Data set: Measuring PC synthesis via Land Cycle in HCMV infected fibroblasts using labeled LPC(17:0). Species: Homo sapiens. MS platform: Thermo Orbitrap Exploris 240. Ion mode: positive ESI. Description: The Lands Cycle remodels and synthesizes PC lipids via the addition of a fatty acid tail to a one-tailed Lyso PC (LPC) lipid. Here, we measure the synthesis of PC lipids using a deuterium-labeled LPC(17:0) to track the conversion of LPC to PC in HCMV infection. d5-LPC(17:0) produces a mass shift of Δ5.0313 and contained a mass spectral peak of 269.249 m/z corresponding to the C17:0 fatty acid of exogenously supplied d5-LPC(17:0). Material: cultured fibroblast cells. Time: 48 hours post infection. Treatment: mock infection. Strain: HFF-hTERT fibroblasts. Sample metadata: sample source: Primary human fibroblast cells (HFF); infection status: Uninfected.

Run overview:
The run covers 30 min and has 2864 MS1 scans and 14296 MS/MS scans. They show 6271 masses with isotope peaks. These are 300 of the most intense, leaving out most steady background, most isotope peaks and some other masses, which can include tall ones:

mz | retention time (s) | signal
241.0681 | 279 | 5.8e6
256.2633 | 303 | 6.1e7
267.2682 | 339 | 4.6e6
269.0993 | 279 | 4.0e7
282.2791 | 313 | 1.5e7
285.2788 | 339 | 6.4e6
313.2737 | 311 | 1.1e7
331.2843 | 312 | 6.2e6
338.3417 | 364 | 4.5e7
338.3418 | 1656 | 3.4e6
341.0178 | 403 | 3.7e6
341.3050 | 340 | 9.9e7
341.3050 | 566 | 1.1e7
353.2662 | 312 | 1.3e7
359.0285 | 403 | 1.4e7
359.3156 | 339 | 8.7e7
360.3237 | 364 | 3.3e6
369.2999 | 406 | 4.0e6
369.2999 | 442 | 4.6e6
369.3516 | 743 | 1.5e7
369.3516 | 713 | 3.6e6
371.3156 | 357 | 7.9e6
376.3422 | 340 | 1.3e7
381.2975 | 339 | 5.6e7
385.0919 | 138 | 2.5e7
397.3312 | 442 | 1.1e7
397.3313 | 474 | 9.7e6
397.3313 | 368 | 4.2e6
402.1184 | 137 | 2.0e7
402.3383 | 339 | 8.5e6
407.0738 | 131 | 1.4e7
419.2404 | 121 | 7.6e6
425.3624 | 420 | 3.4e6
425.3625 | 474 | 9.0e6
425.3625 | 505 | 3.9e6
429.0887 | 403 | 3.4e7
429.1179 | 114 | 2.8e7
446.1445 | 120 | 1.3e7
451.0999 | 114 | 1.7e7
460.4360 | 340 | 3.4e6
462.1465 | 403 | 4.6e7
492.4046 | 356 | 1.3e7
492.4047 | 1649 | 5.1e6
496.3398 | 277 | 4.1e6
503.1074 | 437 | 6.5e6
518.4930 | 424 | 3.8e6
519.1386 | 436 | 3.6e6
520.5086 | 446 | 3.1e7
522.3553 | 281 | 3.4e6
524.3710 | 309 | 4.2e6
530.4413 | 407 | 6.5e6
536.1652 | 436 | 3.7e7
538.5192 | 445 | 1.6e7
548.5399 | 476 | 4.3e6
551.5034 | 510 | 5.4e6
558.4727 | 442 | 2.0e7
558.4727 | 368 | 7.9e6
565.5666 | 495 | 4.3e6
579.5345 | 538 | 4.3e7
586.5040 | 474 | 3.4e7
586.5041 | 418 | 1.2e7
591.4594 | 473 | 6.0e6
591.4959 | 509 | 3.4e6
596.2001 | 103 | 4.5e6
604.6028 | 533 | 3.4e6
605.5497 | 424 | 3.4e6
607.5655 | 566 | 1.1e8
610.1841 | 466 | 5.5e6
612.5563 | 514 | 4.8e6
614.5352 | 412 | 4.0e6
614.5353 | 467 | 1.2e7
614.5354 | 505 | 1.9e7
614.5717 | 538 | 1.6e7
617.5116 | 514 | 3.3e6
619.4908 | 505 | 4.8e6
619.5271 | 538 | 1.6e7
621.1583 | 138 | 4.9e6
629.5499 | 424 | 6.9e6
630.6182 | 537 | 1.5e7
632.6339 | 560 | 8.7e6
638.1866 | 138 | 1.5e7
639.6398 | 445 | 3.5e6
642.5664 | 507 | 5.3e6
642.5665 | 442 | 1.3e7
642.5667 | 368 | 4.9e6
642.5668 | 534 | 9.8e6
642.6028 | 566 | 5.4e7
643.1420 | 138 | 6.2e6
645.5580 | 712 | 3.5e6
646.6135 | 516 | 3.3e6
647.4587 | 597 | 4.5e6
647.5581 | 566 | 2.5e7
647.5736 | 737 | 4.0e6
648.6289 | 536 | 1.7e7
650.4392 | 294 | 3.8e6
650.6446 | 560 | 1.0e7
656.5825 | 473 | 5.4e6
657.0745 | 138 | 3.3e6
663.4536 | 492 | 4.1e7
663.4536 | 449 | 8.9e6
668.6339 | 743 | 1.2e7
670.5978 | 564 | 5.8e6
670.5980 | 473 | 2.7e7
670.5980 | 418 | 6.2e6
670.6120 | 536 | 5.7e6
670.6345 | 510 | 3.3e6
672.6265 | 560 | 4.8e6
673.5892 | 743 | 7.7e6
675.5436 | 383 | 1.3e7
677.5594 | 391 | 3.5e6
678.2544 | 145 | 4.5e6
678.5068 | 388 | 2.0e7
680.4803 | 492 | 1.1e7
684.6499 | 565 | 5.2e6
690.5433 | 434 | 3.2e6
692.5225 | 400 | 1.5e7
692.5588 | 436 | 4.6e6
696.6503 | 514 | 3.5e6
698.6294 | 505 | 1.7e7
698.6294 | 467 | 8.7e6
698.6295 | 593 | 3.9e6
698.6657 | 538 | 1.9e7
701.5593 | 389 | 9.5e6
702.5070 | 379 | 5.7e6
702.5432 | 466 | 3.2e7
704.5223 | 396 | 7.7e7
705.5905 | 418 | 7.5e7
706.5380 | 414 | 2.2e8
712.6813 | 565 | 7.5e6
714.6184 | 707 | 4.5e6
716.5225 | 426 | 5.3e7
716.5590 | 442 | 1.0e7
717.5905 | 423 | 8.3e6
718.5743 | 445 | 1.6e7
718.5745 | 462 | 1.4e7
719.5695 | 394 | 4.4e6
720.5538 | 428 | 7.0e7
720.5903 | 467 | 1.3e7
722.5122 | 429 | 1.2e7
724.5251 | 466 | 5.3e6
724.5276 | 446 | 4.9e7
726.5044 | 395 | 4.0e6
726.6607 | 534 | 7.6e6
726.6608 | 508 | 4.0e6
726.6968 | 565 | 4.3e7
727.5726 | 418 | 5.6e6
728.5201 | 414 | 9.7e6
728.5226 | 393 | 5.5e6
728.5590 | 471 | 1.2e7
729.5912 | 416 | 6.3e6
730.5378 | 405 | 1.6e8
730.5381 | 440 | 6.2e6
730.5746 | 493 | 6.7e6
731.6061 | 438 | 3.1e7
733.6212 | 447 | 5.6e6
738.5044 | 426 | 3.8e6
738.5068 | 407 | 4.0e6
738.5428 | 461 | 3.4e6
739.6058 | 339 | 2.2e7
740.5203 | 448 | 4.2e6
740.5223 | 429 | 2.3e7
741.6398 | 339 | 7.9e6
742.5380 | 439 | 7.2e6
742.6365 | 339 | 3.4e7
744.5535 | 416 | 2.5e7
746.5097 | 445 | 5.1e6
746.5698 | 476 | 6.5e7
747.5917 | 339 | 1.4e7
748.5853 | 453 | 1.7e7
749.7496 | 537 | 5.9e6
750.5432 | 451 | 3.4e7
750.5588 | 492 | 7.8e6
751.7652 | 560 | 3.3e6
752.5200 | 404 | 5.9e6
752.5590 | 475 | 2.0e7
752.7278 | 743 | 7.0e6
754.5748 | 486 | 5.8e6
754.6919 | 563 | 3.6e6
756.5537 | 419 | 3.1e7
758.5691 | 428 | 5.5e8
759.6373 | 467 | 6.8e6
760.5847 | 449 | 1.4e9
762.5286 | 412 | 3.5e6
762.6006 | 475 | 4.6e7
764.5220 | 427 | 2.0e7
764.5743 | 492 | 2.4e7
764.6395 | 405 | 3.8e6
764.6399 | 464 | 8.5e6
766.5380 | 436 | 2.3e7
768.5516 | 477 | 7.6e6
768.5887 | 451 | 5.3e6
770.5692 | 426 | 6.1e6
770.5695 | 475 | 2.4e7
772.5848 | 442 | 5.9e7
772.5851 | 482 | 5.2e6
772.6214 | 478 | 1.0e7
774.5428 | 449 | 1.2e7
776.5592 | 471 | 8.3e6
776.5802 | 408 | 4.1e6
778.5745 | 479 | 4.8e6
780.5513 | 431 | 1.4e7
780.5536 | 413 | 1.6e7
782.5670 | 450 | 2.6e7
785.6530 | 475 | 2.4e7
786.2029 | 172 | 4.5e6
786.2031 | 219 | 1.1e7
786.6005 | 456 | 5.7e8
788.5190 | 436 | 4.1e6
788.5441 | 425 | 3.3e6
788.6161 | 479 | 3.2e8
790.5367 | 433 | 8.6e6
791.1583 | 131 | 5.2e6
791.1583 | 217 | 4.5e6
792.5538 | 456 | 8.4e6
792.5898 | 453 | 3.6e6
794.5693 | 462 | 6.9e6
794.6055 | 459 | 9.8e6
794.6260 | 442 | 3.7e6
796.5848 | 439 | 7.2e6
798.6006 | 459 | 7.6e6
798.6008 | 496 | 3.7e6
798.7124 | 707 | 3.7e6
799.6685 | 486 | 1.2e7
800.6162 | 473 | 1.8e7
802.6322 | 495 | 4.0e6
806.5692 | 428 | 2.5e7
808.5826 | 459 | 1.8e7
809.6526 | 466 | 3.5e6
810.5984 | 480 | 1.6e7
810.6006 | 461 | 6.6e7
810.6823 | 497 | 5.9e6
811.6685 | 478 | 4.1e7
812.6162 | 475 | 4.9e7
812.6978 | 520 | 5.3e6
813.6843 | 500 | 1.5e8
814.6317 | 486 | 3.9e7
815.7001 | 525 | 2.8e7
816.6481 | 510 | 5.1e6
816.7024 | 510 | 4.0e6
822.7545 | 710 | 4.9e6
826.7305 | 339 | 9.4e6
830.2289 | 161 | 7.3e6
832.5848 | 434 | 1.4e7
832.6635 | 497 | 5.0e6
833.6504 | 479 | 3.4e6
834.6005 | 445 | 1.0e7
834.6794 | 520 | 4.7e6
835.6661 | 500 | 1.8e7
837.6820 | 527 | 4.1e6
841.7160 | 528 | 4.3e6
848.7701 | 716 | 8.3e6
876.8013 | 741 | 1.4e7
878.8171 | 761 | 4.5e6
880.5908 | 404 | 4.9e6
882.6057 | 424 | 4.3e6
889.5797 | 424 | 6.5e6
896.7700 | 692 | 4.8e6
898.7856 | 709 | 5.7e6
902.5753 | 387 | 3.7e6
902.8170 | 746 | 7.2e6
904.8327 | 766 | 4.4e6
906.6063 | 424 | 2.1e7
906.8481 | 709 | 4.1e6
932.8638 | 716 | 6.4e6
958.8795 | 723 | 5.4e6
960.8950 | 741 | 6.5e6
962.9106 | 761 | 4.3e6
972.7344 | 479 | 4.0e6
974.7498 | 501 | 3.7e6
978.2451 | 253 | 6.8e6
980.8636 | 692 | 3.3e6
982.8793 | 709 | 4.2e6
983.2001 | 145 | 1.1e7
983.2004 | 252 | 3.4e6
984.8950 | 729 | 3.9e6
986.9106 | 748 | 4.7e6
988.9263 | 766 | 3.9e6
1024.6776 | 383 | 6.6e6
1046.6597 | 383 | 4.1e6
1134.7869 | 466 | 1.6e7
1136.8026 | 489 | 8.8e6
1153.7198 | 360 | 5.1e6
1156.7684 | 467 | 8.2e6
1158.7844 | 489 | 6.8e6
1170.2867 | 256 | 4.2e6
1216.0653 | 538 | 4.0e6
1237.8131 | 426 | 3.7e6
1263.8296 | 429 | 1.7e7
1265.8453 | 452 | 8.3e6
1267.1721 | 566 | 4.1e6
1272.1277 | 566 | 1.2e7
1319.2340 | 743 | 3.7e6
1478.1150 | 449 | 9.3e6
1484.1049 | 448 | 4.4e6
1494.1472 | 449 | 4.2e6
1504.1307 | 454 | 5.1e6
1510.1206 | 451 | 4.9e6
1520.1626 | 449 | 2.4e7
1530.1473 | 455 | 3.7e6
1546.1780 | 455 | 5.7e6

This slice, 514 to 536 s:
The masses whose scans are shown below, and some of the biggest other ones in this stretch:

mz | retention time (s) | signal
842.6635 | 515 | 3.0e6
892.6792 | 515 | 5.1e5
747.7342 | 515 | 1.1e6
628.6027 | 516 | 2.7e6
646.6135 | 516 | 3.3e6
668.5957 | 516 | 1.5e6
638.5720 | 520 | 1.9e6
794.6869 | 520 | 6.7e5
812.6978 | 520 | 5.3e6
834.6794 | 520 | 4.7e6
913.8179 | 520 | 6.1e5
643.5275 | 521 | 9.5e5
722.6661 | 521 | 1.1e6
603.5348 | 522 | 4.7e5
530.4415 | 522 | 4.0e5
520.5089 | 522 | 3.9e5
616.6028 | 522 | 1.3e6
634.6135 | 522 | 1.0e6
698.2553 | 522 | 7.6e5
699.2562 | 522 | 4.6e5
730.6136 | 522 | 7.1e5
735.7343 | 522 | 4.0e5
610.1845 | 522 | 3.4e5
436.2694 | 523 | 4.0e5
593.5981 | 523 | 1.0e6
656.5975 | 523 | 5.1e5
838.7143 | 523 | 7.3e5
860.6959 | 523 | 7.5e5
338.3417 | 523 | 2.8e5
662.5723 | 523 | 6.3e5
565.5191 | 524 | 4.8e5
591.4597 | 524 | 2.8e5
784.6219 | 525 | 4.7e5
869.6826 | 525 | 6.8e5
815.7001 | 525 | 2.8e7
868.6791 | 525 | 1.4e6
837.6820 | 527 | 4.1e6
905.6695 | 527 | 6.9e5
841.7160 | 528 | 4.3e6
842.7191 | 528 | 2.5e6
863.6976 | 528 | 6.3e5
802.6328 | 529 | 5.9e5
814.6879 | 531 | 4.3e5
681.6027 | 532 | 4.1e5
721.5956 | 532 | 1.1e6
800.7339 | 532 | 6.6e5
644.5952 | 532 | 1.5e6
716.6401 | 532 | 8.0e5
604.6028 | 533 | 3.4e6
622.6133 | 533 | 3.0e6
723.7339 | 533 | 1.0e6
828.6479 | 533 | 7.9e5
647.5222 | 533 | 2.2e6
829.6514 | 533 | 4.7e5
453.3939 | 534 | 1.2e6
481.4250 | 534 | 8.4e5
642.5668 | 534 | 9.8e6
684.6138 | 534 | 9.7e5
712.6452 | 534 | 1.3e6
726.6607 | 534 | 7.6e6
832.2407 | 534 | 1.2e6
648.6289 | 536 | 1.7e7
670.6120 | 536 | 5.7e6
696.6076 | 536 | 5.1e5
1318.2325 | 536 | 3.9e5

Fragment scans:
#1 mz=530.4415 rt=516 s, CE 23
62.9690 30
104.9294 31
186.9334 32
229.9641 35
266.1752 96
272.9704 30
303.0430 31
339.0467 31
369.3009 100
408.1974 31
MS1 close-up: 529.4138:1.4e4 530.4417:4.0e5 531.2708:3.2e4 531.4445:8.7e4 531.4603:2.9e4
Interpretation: Tentative composition C30H60NO6+. Much of the strong signal is not assigned to this ion.

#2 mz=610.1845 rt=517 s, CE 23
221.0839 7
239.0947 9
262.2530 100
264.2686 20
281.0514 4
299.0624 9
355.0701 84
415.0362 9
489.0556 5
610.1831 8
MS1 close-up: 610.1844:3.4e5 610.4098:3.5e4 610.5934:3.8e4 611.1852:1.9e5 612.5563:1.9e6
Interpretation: Likely siloxane background ion. Confidence 0.95.

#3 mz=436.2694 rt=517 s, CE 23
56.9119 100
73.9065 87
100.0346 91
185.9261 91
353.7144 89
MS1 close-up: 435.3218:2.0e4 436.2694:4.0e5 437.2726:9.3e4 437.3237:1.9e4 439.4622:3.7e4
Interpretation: Tentative composition C24H38NO6+. Much of the strong signal is not assigned to this ion.

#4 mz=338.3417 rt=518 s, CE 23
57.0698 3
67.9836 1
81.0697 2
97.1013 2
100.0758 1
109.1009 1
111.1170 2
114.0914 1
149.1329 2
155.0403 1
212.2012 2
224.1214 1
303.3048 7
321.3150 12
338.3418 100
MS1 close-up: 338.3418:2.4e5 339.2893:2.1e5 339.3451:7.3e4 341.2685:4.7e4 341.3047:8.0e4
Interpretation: A weak lead: FA 22:1 amide, C22H43NO, [M+H]+. Confidence 0.64.
Fragment ions:
338.3418: C22H44NO+ precursor
321.3150: C22H41O+ loss of NH3
303.3048: C22H39+ loss of H2O + NH3
212.2012: C13H26NO+ loss of C9H18
149.1329: C11H17+
114.0914: C6H12NO+
111.1170: C8H15+
109.1009: C8H13+
100.0758: C5H10NO+
97.1013: C7H13+
81.0697: C6H9+
57.0698: C4H9+

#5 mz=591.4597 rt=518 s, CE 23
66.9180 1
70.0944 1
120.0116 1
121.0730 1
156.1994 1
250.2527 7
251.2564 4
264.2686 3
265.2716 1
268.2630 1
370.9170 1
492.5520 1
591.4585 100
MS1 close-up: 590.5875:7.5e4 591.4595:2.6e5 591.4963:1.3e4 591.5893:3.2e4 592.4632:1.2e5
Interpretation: Tentative composition C34H64NaO6+. This scan alone may not settle the call.

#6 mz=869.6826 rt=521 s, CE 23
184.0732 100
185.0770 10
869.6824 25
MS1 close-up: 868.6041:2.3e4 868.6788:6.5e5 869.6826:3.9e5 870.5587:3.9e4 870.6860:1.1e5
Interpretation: Likely the lipid PC 42:3 (C50H94NO8P, [M+H]+). The selected precursor is its M+1 isotope peak. Confidence 0.78.

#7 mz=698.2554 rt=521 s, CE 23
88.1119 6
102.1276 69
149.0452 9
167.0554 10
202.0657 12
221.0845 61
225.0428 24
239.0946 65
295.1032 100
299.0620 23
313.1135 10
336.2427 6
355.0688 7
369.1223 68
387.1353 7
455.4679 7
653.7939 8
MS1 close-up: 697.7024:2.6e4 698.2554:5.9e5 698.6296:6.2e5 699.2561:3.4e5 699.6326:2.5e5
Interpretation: No confident match or formula. The spectrum may be mixed.

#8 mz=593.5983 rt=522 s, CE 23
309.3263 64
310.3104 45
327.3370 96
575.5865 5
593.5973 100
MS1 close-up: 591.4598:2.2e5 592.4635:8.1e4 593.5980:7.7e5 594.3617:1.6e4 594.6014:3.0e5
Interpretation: [M+H]+ of C38H76N2O2; a weak lead is CCCCCCCCCCCCCCCCCC(=O)NCCNC(=O)CCCCCCCCCCCCCCCCC or something close to it. Confidence 0.67. Likely class: Fatty Acyls.
Fragment ions:
593.5973: C38H77N2O2+ precursor
575.5865: C38H75N2O+ loss of H2O
327.3370: C20H43N2O+
310.3104: C20H40NO+
309.3263: C20H41N2+

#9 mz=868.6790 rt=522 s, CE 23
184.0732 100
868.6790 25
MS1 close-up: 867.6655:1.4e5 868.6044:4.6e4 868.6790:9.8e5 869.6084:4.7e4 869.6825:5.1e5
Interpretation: Likely the lipid PC 42:3 (C50H94NO8P, [M+H]+). Confidence 0.84.
Fragment ions:
868.6790: C50H95NO8P+ precursor
184.0732: C5H15NO4P+

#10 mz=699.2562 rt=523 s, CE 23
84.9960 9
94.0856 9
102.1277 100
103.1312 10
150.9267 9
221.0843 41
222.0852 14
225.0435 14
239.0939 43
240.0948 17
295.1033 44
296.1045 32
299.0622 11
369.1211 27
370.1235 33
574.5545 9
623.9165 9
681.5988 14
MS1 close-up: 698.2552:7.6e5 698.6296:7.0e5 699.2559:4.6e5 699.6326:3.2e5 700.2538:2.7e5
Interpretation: No confident match or formula. The spectrum may be mixed.

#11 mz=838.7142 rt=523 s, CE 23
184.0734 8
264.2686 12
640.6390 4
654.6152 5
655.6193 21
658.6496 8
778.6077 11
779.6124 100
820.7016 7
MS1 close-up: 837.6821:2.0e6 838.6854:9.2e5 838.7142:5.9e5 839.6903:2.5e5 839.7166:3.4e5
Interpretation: Ion formula C50H96NO8+; adduct and structure open. This scan alone may not settle the call. The spectrum may be mixed.

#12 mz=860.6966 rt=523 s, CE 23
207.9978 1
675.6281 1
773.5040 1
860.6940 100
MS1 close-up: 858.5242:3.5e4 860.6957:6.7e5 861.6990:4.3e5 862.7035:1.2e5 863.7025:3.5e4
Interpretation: Ion formula C50H95NNaO8+; adduct and structure open. Confidence 0.90. Likely class: Sphingolipids. Another ion of the same compound would help confirm this.
Fragment ions:
860.6940: C50H95NNaO8+ precursor
675.6281: C44H83O4+ loss of C6H12NNaO4

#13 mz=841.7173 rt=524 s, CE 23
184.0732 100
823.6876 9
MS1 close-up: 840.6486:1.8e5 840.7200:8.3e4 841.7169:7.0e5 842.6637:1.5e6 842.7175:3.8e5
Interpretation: Likely the lipid SM 44:2;O2 (C49H97N2O6P, [M+H]+). This scan alone may not settle the call. Confidence 0.88.
Fragment ions:
184.0732: C5H15NO4P+

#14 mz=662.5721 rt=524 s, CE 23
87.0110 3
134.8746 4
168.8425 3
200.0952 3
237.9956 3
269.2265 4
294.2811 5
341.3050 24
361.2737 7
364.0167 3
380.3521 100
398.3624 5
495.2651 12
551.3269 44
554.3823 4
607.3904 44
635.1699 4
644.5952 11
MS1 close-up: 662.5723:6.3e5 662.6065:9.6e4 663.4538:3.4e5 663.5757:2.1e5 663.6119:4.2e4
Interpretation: Ion formula C41H76NO5+; adduct and structure open. Confidence 0.94. Likely class: Glycerolipids.
Fragment ions:
398.3624: C24H48NO3+
380.3521: C24H46NO2+
361.2737: C23H37O3+
341.3050: C21H41O3+
269.2265: C20H29+

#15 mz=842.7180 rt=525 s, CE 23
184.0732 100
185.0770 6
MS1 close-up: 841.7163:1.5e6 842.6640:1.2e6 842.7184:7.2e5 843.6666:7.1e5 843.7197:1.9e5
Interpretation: Lipid SM 44:2;O2 (C49H97N2O6P, [M+H]+); chains and positions are not fixed. The selected precursor is its M+1 isotope peak. Confidence 0.93. The spectrum may be mixed.

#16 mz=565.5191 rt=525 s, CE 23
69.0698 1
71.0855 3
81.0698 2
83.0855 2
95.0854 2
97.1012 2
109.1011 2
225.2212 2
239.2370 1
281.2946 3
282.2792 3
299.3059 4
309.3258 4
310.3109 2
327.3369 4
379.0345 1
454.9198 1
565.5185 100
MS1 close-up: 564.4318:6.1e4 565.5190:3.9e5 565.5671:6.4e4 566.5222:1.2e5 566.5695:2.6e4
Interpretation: Ion formula C36H69O4+; adduct and structure open. This scan alone may not settle the call.

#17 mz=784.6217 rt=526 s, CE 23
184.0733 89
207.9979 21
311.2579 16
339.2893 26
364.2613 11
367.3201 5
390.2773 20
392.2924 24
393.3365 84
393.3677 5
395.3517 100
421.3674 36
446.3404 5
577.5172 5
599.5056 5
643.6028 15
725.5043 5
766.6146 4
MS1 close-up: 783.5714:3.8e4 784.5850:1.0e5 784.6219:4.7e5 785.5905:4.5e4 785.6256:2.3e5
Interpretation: Ion formula C45H87NO7P+; adduct and structure open. Confidence 1.00.
Fragment ions:
643.6028: C43H79O3+ loss of C2H8NO4P
577.5172: C37H69O4+
446.3404: C24H49NO4P+
421.3674: C27H49O3+
395.3517: C25H47O3+
393.3365: C25H45O3+
392.2924: C20H43NO4P+
390.2773: C20H41NO4P+
367.3201: C23H43O3+
364.2613: C18H39NO4P+
339.2893: C21H39O3+
311.2579: C19H35O3+
184.0733: C5H15NO4P+

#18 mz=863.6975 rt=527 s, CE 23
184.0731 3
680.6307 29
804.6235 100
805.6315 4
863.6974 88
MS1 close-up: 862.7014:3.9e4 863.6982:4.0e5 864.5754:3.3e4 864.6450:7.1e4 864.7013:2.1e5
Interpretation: Elutes with scan 13, and the two masses fit one molecule, C49H97N2O6P, as [M+H]+ there and [M+Na]+ here. So this ion is probably C49H97N2NaO6P+.
Fragment ions:
863.6974: C49H97N2NaO6P+ precursor
804.6235: C46H88NNaO6P+ loss of C3H9N
680.6307: C44H83NNaO2+ loss of C5H14NO4P

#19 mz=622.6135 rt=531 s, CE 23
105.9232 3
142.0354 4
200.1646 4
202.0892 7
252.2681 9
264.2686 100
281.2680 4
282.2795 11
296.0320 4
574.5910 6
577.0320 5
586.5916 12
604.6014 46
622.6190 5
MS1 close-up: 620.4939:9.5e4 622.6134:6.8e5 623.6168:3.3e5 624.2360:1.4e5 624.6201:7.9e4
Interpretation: Fragments are those of a ceramide. Mass fits Cer 18:1;O2/22:0, C40H79NO3, as [M+H]+.
Fragment ions:
622.6190: C40H80NO3+ precursor
604.6014: C40H78NO2+ loss of H2O
586.5916: C40H76NO+ loss of 2 H2O
574.5910: C39H76NO+ loss of CH4O2
282.2795: C18H36NO+
264.2686: C18H34N+
252.2681: C17H34N+

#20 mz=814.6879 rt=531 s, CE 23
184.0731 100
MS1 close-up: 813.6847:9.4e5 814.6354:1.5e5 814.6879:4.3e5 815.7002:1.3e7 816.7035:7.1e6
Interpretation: Lipid SM 42:2;O2 (C47H93N2O6P, [M+H]+); chains and positions are not fixed. The selected precursor is its M+1 isotope peak. Confidence 0.91.

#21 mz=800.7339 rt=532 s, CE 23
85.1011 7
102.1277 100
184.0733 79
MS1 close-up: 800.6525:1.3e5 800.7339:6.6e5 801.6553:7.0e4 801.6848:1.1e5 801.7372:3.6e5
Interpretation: Not annotated.

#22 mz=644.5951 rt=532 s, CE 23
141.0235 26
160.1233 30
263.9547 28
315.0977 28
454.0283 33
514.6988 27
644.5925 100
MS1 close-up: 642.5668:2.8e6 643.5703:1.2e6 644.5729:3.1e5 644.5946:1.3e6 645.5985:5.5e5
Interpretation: Appears at about the same time as scan 19, and together they fit one molecule, C40H79NO3, as [M+H]+ there and [M+Na]+ here. So this ion is probably C40H79NNaO3+.

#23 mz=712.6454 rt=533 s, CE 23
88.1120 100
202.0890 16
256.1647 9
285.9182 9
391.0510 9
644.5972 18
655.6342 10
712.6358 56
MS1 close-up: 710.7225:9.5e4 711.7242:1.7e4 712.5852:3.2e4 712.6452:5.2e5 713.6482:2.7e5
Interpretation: Candidate ion formulas, none certain: C43H86NO6+ 0.33.

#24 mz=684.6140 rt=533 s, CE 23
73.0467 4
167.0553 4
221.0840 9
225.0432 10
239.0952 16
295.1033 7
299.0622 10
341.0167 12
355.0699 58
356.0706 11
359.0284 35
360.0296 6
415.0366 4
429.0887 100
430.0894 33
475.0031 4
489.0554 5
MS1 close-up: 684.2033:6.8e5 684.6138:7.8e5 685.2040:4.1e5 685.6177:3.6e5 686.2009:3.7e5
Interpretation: Likely siloxane background ion. Confidence 0.95. The spectrum may be mixed.

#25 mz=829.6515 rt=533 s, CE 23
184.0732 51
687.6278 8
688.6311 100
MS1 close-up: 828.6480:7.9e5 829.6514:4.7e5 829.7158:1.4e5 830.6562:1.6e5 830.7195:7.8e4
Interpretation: Ion formula C47H91NO8P+; adduct and structure open. The selected precursor is its M+1 isotope peak.

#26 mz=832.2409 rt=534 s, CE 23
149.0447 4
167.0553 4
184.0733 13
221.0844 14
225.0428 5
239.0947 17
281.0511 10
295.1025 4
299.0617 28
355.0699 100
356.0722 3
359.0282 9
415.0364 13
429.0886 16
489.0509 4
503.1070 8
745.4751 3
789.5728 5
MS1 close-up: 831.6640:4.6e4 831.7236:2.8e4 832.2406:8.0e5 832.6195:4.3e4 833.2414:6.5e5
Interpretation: Likely siloxane background ion. Confidence 0.95.

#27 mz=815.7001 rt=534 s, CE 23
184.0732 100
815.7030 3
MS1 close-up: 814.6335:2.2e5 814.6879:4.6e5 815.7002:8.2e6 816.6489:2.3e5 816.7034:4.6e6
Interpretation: Likely formula C47H95N2O6P ([M+H]+, ion C47H96N2O6P+). Confidence 0.91. Likely class: Sphingolipids.
Fragment ions:
815.7030: C47H96N2O6P+ precursor
184.0732: C5H15NO4P+

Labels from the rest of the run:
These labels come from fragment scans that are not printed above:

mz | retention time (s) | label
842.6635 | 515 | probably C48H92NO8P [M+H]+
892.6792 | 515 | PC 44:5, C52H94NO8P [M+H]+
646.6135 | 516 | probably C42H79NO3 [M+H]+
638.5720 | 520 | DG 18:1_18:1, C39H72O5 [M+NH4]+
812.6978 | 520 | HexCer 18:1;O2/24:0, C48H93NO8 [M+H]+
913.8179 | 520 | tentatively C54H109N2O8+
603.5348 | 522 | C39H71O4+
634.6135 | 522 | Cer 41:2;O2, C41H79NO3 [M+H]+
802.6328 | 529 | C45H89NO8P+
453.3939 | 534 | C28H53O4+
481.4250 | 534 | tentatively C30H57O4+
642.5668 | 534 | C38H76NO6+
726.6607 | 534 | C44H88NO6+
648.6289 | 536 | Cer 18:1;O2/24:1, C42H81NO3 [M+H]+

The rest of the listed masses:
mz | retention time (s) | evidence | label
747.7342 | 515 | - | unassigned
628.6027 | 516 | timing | probably [M+H-H2O]+ of the molecule that gives 646.6135 (C42H79NO3)
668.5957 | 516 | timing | probably [M+Na]+ of the molecule that gives 646.6135 (C42H79NO3)
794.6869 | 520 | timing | probably [M+H-H2O]+ of the molecule that gives 812.6978 (HexCer 18:1;O2/24:0)
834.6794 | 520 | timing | probably [M+Na]+ of the molecule that gives 812.6978 (HexCer 18:1;O2/24:0)
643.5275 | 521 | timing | probably [M+Na]+ of the molecule that gives 638.5720 (DG 18:1_18:1)
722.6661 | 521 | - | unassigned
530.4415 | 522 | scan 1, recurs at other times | tentatively C30H60NO6+ (the spectrum may be mixed) (perhaps background, or a peak's tail)
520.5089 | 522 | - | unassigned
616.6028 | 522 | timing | probably [M+H-H2O]+ of the molecule that gives 634.6135 (Cer 41:2;O2)
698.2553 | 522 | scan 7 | unassigned
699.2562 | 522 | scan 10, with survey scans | probably an isotope peak of 698.2553
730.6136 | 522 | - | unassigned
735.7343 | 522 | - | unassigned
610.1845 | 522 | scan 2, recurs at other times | probably a siloxane background ion (perhaps background, or a peak's tail)
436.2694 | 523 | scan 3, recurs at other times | tentatively C24H38NO6+ (the spectrum may be mixed) (perhaps background, or a peak's tail)
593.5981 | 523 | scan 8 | tentatively CCCCCCCCCCCCCCCCCC(=O)NCCNC(=O)CCCCCCCCCCCCCCCCC or an isomer, C38H76N2O2 [M+H]+, usually a lab contaminant
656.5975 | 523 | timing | probably [M+Na]+ of the molecule that gives 634.6135 (Cer 41:2;O2)
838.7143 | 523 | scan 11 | probably C50H96NO8+ (the spectrum may be mixed)
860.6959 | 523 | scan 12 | probably C50H95NNaO8+
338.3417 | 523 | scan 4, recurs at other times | tentatively FA 22:1 amide, C22H43NO [M+H]+, usually a lab contaminant (perhaps background, or a peak's tail)
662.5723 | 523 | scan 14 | C41H76NO5+
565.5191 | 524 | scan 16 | probably C36H69O4+
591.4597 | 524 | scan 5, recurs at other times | tentatively C34H64NaO6+ (perhaps background, or a peak's tail)
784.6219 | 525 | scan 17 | C45H87NO7P+
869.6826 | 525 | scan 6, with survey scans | probably an isotope peak of 868.6791
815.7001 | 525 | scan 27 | probably C47H95N2O6P [M+H]+
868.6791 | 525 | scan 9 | likely PC 42:3, C50H94NO8P [M+H]+
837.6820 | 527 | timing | probably [M+Na]+ of the molecule that gives 815.7001 (C47H95N2O6P)
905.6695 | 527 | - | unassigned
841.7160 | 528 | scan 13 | likely SM 44:2;O2, C49H97N2O6P [M+H]+
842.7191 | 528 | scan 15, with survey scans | probably an isotope peak of 841.7160
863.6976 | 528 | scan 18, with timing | probably [M+Na]+ of the molecule that gives 841.7160 (likely SM 44:2;O2)
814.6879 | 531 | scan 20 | perhaps an isotope peak of C47H94N2O6P+
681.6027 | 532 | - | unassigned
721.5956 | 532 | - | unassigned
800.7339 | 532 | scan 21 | unassigned
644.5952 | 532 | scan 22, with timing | probably [M+Na]+ of the molecule that gives 622.6133 (Cer 18:1;O2/22:0)
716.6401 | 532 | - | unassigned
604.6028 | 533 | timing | probably [M+H-H2O]+ of the molecule that gives 622.6133 (Cer 18:1;O2/22:0)
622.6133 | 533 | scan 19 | Cer 18:1;O2/22:0, C40H79NO3 [M+H]+
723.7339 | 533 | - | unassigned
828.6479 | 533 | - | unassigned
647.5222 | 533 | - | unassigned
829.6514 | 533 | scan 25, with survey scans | probably an isotope peak of 828.6479
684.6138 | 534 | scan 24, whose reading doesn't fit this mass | unassigned
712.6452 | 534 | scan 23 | unassigned
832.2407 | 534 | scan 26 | probably a siloxane background ion
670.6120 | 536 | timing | probably [M+Na]+ of the molecule that gives 648.6289 (Cer 18:1;O2/24:1)
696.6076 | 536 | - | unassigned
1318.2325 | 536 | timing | probably [2M+Na]+ of the molecule that gives 648.6289 (Cer 18:1;O2/24:1)

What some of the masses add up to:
- At 516 s, 3 masses probably come from one molecule, C42H79NO3: 646.6135 [M+H]+, 668.5957 [M+Na]+ and 628.6027 [M+H-H2O]+.
- At 520 s, 3 masses probably come from one molecule, HexCer 18:1;O2/24:0 (C48H93NO8): 812.6978 [M+H]+, 834.6794 [M+Na]+ and 794.6869 [M+H-H2O]+.
- At 520 s, 2 masses probably come from one molecule, DG 18:1_18:1 (C39H72O5): 638.5720 [M+NH4]+ and 643.5275 [M+Na]+.
- At 522 s, 3 masses probably come from one molecule, Cer 41:2;O2 (C41H79NO3): 634.6135 [M+H]+, 656.5975 [M+Na]+ and 616.6028 [M+H-H2O]+.
- At 525 s, 2 masses probably come from one molecule, C47H95N2O6P: 815.7001 [M+H]+ and 837.6820 [M+Na]+.
- At 528 s, 2 masses probably come from one molecule, likely SM 44:2;O2 (C49H97N2O6P): 841.7160 [M+H]+ and 863.6976 [M+Na]+.
- At 533 s, 3 masses probably come from one molecule, Cer 18:1;O2/22:0 (C40H79NO3): 622.6133 [M+H]+, 644.5952 [M+Na]+ and 604.6028 [M+H-H2O]+.
- At 536 s, 3 masses probably come from one molecule, Cer 18:1;O2/24:1 (C42H81NO3): 648.6289 [M+H]+, 670.6120 [M+Na]+ and 1318.2325 [2M+Na]+.